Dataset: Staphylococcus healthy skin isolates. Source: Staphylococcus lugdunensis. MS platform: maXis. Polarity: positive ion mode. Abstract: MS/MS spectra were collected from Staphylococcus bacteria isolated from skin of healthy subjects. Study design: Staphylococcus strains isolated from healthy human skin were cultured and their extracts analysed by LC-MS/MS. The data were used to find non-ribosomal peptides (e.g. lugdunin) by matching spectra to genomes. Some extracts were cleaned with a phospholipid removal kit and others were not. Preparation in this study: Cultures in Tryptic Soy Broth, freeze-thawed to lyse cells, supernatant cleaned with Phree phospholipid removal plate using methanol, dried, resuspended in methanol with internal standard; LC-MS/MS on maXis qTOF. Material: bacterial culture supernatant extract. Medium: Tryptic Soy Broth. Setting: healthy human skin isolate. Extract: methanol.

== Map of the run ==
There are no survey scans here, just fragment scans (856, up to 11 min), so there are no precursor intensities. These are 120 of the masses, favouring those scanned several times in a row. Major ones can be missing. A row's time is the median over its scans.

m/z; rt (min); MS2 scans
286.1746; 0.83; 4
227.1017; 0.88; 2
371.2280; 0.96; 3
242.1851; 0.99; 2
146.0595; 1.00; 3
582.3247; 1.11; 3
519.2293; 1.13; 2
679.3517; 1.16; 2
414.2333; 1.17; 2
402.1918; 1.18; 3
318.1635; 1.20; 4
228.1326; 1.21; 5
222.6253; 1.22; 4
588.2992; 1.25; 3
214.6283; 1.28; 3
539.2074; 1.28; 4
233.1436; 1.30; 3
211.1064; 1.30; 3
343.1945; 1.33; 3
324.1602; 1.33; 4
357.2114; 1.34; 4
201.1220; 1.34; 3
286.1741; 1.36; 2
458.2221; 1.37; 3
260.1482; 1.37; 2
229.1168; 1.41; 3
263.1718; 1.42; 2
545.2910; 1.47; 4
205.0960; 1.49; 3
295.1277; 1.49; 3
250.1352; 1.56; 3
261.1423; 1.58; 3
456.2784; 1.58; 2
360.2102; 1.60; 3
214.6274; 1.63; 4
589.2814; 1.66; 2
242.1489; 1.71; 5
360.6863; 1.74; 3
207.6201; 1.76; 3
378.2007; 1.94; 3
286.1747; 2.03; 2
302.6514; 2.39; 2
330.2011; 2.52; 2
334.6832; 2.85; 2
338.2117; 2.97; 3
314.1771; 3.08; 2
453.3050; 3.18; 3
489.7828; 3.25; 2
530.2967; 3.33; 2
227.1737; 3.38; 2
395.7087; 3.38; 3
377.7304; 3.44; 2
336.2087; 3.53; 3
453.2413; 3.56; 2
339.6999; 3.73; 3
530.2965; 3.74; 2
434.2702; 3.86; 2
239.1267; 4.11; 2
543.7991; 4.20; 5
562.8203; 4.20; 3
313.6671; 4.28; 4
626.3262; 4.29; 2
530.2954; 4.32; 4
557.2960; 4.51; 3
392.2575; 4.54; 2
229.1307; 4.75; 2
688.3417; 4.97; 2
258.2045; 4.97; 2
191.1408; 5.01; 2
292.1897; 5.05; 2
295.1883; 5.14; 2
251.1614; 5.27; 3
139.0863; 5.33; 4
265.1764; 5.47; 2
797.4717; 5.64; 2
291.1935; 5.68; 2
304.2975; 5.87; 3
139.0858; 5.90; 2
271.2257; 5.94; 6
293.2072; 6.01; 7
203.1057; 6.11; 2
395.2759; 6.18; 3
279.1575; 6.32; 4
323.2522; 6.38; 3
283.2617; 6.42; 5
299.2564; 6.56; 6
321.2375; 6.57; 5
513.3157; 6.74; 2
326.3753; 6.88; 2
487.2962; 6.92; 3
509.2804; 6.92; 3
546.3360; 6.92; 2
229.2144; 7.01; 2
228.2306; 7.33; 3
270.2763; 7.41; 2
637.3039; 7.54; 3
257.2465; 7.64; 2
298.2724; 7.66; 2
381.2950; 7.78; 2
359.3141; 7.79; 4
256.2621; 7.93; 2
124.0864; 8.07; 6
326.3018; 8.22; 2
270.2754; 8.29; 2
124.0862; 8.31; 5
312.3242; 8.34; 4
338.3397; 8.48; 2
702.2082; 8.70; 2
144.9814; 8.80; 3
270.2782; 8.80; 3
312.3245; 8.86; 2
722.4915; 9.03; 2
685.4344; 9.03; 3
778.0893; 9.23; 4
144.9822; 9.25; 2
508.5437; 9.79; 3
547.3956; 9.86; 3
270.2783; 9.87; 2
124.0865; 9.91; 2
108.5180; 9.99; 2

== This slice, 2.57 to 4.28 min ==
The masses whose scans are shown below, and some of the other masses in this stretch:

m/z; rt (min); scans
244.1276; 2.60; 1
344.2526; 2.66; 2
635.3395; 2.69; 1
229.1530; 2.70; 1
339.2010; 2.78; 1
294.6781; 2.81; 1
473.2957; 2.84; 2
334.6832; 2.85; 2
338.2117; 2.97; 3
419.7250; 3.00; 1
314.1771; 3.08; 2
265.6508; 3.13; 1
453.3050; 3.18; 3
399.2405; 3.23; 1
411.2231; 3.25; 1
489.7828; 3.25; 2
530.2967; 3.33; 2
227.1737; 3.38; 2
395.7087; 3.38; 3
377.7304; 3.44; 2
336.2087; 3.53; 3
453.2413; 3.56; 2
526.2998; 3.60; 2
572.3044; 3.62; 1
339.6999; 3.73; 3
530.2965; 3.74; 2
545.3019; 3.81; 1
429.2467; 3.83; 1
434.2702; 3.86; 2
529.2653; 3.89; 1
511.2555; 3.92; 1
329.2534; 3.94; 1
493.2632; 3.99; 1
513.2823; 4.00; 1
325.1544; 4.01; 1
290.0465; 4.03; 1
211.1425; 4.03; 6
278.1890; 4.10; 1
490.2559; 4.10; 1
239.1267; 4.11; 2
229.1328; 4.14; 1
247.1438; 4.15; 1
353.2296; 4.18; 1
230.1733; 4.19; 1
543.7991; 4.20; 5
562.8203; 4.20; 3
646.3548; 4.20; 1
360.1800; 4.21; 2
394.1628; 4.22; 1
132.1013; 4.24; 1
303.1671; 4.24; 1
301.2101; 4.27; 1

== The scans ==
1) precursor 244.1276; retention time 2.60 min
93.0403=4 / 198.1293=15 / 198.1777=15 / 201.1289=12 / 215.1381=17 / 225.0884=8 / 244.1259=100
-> Best ion formula, uncertain: C10H18N3O4+. This scan alone may not settle the call.

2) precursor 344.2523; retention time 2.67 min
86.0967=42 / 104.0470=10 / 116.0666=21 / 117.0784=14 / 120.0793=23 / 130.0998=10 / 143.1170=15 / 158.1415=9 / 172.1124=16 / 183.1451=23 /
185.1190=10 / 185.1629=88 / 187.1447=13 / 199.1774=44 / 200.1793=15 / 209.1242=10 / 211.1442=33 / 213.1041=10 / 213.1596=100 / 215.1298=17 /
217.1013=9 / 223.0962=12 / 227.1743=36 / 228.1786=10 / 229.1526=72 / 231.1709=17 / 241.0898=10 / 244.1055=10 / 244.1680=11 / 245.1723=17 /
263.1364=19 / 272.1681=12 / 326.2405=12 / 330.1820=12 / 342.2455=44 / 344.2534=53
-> Likely formula C17H33N3O4 ([M+H]+, ion C17H34N3O4+). This scan alone may not settle the call.
Fragment ions:
86.0967 = C5H12N+
120.0793 = C8H10N+
143.1170 = C7H15N2O+
172.1124 = C12H14N+
185.1629 = C10H21N2O+
187.1447 = C9H19N2O2+
211.1442 = C11H19N2O2+
213.1596 = C11H21N2O2+
227.1743 = C12H23N2O2+
229.1526 = C11H21N2O3+
231.1709 = C11H23N2O3+
245.1723 = C13H25O4+
326.2405 = C17H32N3O3+
344.2534 = C17H34N3O4+ precursor

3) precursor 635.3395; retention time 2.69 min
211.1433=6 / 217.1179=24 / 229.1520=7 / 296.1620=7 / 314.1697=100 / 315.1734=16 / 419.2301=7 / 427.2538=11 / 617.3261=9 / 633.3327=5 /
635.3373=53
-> Likely formula C30H46N6O9 ([M+H]+, ion C30H47N6O9+).
Fragment ions:
211.1433 = C11H19N2O2+
229.1520 = C11H21N2O3+
617.3261 = C30H45N6O8+
Ranked candidates for C30H46N6O9 [M+H]+:
CC(C)CC(NC(=O)C1CCCN1C(=O)C1CCC(=O)N1)C(=O)N1CCCC1C(=O)N1CCCC1C(=O)NC(C(=O)O)C(C)O (in silico) (0.13)
CCC(C)C(NC(=O)C1CCCN1C(=O)C1CCC(=O)N1)C(=O)N1CCCC1C(=O)N1CCCC1C(=O)NC(C(=O)O)C(C)O (in silico) (0.03)
something else (0.84)

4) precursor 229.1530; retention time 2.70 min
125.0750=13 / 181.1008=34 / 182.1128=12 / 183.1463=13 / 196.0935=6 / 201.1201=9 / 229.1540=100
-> Best ion formula, uncertain: C11H21N2O3+. Possibly formed in the source.

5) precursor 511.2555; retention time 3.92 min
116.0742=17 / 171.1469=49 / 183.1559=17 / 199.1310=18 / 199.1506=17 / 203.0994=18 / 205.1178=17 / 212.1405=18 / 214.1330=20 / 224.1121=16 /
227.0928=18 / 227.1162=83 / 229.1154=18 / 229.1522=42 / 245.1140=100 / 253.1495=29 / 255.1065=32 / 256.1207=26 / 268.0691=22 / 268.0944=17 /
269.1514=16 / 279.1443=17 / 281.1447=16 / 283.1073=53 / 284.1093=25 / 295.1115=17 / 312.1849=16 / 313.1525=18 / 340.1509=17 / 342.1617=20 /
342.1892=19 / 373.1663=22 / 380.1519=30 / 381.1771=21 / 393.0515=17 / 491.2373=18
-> Likely formula C27H34N4O6 ([M+H]+, ion C27H35N4O6+). This scan alone may not settle the call.
Fragment ions:
205.1178 = C8H17N2O4+
214.1330 = C13H16N3+
224.1121 = C8H18NO6+
229.1522 = C11H21N2O3+
253.1495 = C8H21N4O5+
255.1065 = C10H15N4O4+
279.1443 = C13H19N4O3+
281.1447 = C9H21N4O6+
283.1073 = C16H15N2O3+
342.1892 = C17H28NO6+
373.1663 = C21H25O6+

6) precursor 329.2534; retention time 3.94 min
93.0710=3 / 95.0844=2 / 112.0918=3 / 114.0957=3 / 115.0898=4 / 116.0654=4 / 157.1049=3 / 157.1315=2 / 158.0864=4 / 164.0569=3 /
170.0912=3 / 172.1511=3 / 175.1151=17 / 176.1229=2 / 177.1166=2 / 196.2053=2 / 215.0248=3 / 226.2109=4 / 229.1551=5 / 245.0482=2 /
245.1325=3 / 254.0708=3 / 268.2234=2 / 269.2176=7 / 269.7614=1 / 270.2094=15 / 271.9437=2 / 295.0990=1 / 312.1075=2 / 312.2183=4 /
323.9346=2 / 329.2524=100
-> Likely formula C16H32N4O3 ([M+H]+, ion C16H33N4O3+).

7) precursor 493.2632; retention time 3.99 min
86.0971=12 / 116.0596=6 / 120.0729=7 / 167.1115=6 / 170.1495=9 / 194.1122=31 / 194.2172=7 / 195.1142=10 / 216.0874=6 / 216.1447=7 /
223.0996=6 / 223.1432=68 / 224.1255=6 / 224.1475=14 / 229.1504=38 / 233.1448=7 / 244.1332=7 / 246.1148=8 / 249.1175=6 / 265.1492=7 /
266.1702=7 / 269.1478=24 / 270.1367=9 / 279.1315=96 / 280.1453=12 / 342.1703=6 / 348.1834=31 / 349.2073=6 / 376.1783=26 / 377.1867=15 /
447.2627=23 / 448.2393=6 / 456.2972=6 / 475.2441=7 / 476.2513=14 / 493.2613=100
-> Likely formula C24H36N4O7 ([M+H]+, ion C24H37N4O7+). This scan alone may not settle the call.
Fragment ions:
86.0971 = C5H12N+
194.1122 = C6H16N3O4+
216.0874 = C9H14NO5+
223.1432 = C12H19N2O2+
244.1332 = C15H18NO2+
249.1175 = C8H17N4O5+
265.1492 = C9H21N4O5+
266.1702 = C10H24N3O5+
342.1703 = C20H24NO4+
349.2073 = C14H29N4O6+
377.1867 = C23H25N2O3+
447.2627 = C23H35N4O5+
448.2393 = C23H34N3O6+
493.2613 = C24H37N4O7+ precursor

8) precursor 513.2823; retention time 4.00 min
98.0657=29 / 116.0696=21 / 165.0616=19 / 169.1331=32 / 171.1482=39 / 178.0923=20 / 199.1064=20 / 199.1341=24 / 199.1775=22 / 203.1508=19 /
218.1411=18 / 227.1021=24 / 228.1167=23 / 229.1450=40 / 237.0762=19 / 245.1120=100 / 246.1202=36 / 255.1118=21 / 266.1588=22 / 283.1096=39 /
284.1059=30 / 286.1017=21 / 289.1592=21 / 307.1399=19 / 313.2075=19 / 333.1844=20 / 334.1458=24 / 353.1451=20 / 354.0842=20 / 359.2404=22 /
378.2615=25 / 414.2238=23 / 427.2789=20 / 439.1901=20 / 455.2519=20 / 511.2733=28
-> Neutral losses: C3H2O3 to 427.2789. Low-mass fragments fit 116.0696 C5H10NO2+.

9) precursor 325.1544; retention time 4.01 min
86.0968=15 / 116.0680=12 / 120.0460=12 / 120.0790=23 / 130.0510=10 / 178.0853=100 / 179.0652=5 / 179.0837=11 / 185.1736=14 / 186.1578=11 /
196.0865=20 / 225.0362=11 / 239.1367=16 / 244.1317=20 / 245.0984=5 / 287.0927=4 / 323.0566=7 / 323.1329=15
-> Best ion formula, uncertain: C19H21N2O3+. This scan alone may not settle the call.
Fragment ions:
86.0968 = C5H12N+
120.0460 = C7H6NO+
120.0790 = C8H10N+
130.0510 = C5H8NO3+
178.0853 = C10H12NO2+
179.0837 = C14H11+
244.1317 = C15H18NO2+
245.0984 = C18H13O+

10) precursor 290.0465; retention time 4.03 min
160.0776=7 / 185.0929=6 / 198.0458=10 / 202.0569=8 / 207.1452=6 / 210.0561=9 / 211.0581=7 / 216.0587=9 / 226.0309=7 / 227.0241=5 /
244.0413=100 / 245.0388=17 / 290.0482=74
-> Likely formula C14H11NO4S ([M+H]+, ion C14H12NO4S+). This scan alone may not settle the call.
Fragment ions:
226.0309 = C13H8NOS+
244.0413 = C13H10NO2S+
290.0482 = C14H12NO4S+ precursor

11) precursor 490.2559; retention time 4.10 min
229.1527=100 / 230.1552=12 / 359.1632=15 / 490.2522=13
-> Formula candidates: C22H40N3O7S+, score 0.34; C25H36N3O7+, score 0.09.

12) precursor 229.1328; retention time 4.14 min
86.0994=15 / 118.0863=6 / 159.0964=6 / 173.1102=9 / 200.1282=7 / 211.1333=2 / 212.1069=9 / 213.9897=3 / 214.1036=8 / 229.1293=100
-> Neutral losses: NH3 to 212.1069.

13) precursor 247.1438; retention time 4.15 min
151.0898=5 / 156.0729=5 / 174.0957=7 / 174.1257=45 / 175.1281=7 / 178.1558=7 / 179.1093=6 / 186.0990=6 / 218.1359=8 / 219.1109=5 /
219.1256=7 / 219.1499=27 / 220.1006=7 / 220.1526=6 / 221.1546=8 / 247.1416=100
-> Neutral losses: CO to 219.1499, C2H4 to 219.1109. Formula candidates: C14H19N2O2+, score 0.35.

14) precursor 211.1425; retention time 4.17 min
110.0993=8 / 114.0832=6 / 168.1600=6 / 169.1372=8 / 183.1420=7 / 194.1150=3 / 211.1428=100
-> Best ion formula, uncertain: C11H19N2O2+. This scan alone may not settle the call.

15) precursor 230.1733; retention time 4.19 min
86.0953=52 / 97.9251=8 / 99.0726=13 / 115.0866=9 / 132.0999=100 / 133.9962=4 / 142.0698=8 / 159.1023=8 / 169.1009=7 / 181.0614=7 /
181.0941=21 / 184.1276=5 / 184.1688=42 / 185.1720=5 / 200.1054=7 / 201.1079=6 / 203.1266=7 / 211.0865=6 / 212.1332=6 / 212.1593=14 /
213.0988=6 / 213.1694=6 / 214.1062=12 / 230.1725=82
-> Likely formula C12H23NO3 ([M+H]+, ion C12H24NO3+). This scan alone may not settle the call.
Fragment ions:
86.0953 = C5H12N+
132.0999 = C6H14NO2+
159.1023 = C8H15O3+
184.1688 = C11H22NO+
230.1725 = C12H24NO3+ precursor

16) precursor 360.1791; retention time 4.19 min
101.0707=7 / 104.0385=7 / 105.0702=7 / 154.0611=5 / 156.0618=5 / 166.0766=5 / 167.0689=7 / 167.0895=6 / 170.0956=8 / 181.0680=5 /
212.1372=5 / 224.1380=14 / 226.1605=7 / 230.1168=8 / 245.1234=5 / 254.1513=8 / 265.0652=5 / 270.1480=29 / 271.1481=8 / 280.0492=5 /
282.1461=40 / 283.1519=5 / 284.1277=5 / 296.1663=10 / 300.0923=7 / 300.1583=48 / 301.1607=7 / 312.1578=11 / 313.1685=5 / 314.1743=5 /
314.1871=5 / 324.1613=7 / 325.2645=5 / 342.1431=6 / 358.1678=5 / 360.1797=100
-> Best ion formula, uncertain: C20H26NO5+.
Fragment ions:
105.0702 = C8H9+
167.0689 = C9H11O3+
167.0895 = C6H15O5+
170.0956 = C12H12N+
226.1605 = C16H20N+
230.1168 = C14H16NO2+
270.1480 = C17H20NO2+
284.1277 = C17H18NO3+
296.1663 = C19H22NO2+
300.1583 = C18H22NO3+
312.1578 = C19H22NO3+
314.1743 = C19H24NO3+
324.1613 = C20H22NO3+
360.1797 = C20H26NO5+ precursor

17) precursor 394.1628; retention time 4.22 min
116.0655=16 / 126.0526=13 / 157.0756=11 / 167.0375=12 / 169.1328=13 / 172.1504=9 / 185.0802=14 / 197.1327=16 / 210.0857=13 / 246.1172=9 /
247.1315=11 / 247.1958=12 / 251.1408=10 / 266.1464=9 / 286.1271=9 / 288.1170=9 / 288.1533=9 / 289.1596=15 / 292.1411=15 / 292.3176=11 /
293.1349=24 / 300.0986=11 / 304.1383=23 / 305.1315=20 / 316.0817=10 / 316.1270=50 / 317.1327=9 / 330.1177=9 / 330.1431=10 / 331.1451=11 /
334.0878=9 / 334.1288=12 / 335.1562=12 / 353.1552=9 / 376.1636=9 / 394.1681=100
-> Formula candidates: C15H28N3O7S+, score 0.08.

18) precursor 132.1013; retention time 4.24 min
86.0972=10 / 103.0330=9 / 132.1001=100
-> Tentatively Leucine, CC(C)CC(N)C(=O)O or a related isomer (C6H13NO2, [M+H]+). This scan alone may not settle the call.
Fragment ions:
86.0972 = C5H12N+
132.1001 = C6H14NO2+ precursor

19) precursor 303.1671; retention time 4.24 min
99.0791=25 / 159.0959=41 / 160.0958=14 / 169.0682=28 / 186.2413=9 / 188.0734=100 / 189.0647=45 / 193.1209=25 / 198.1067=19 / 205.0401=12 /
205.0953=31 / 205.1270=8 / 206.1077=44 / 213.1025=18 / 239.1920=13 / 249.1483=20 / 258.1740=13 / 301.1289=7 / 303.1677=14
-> Best ion formula, uncertain: C17H23N2O3+.
Fragment ions:
99.0791 = C6H11O+
160.0958 = C7H14NO3+
189.0647 = C10H9N2O2+
193.1209 = C12H17O2+
205.0953 = C11H13N2O2+
213.1025 = C13H13N2O+
249.1483 = C15H21O3+
303.1677 = C17H23N2O3+ precursor

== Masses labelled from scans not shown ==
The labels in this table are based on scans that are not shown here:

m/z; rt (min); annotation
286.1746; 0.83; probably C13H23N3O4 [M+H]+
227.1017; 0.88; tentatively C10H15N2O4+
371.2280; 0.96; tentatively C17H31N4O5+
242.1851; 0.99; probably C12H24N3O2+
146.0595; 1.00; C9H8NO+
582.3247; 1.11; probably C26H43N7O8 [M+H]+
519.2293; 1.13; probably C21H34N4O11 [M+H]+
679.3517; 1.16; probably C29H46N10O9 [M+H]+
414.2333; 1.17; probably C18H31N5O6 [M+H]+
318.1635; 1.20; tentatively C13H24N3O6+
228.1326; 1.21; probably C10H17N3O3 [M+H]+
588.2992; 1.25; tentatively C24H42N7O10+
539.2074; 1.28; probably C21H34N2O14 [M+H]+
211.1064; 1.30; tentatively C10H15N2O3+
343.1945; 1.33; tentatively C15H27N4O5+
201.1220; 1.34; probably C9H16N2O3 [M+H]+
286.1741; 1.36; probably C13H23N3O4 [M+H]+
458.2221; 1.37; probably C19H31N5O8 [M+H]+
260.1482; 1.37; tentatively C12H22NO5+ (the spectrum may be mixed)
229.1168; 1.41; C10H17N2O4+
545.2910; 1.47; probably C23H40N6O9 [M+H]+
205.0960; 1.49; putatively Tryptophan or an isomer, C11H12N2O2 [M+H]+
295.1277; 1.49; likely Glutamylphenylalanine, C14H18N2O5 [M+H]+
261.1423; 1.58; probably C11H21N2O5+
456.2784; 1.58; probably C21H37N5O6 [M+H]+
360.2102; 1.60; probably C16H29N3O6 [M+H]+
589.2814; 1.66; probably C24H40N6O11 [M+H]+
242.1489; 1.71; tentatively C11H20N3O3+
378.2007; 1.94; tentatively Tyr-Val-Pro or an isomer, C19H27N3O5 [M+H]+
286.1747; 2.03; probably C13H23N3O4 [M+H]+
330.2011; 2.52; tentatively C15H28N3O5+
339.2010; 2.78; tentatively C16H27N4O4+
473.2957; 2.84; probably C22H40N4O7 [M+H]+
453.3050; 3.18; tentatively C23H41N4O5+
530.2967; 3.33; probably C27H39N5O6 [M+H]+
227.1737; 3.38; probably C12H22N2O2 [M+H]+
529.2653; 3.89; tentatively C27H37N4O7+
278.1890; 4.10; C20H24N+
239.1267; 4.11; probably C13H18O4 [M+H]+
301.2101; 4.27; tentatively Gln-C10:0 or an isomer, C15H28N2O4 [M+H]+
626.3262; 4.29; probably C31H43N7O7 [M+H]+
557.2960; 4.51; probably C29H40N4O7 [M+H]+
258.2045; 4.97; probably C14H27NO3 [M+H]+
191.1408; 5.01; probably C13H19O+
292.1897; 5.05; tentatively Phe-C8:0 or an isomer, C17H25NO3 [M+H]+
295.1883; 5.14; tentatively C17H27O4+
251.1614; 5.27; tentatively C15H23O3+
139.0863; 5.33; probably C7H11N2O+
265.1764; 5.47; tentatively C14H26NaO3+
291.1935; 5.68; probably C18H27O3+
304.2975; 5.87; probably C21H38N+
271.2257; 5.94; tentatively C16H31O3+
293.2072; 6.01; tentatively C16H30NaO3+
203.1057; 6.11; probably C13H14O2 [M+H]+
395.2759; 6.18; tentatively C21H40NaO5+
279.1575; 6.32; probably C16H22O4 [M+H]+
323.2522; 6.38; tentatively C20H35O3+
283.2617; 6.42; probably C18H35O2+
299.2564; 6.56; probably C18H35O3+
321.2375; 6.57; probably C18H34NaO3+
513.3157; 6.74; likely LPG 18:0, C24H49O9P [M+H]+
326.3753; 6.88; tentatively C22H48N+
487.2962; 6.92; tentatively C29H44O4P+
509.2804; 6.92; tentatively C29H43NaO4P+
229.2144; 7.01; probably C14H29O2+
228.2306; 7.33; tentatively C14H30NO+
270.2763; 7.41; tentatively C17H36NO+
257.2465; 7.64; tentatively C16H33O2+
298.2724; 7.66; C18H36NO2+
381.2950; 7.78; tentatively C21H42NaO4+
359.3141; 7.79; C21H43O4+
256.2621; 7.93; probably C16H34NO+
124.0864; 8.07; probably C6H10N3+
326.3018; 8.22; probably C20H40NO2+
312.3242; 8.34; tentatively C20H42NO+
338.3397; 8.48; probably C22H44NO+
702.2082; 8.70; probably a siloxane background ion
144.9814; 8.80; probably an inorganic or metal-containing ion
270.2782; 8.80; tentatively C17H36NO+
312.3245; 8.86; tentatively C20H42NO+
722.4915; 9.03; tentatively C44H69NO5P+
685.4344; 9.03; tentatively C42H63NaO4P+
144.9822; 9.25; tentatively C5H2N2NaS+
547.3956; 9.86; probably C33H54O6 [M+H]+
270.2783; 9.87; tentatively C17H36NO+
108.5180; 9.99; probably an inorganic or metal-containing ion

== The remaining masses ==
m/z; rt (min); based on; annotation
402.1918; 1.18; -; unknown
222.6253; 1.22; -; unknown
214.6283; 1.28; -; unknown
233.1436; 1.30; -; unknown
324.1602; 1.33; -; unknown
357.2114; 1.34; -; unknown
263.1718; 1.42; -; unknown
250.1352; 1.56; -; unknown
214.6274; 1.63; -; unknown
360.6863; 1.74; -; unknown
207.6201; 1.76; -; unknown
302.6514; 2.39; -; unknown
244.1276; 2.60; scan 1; tentatively C10H18N3O4+
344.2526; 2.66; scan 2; probably C17H33N3O4 [M+H]+
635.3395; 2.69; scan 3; probably C30H46N6O9 [M+H]+
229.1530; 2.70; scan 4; tentatively C11H21N2O3+
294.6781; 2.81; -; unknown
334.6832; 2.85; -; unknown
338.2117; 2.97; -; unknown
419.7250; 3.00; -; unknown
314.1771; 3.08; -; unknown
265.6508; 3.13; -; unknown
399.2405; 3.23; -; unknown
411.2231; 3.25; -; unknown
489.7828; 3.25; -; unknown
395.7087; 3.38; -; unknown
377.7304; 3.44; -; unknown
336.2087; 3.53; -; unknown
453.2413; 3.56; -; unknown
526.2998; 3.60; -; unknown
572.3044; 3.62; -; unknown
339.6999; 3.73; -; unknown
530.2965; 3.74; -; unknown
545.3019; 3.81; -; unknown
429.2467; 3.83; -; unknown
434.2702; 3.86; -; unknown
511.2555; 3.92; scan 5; probably C27H34N4O6 [M+H]+
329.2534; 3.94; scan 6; probably C16H32N4O3 [M+H]+
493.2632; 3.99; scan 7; probably C24H36N4O7 [M+H]+
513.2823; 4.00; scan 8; unknown
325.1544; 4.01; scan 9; tentatively C19H21N2O3+
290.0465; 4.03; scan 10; probably C14H11NO4S [M+H]+
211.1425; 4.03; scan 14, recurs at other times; tentatively C11H19N2O2+ (perhaps background, or a peak's tail)
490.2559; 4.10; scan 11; unknown
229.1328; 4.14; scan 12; unknown
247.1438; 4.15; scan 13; unknown
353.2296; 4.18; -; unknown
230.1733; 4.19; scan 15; probably C12H23NO3 [M+H]+
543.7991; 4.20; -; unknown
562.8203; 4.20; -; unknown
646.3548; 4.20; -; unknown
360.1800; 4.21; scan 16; tentatively C20H26NO5+
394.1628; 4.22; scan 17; unknown
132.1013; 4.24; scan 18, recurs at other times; tentatively Leucine or an isomer, C6H13NO2 [M+H]+ (perhaps background, or a peak's tail)
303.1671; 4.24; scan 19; tentatively C17H23N2O3+
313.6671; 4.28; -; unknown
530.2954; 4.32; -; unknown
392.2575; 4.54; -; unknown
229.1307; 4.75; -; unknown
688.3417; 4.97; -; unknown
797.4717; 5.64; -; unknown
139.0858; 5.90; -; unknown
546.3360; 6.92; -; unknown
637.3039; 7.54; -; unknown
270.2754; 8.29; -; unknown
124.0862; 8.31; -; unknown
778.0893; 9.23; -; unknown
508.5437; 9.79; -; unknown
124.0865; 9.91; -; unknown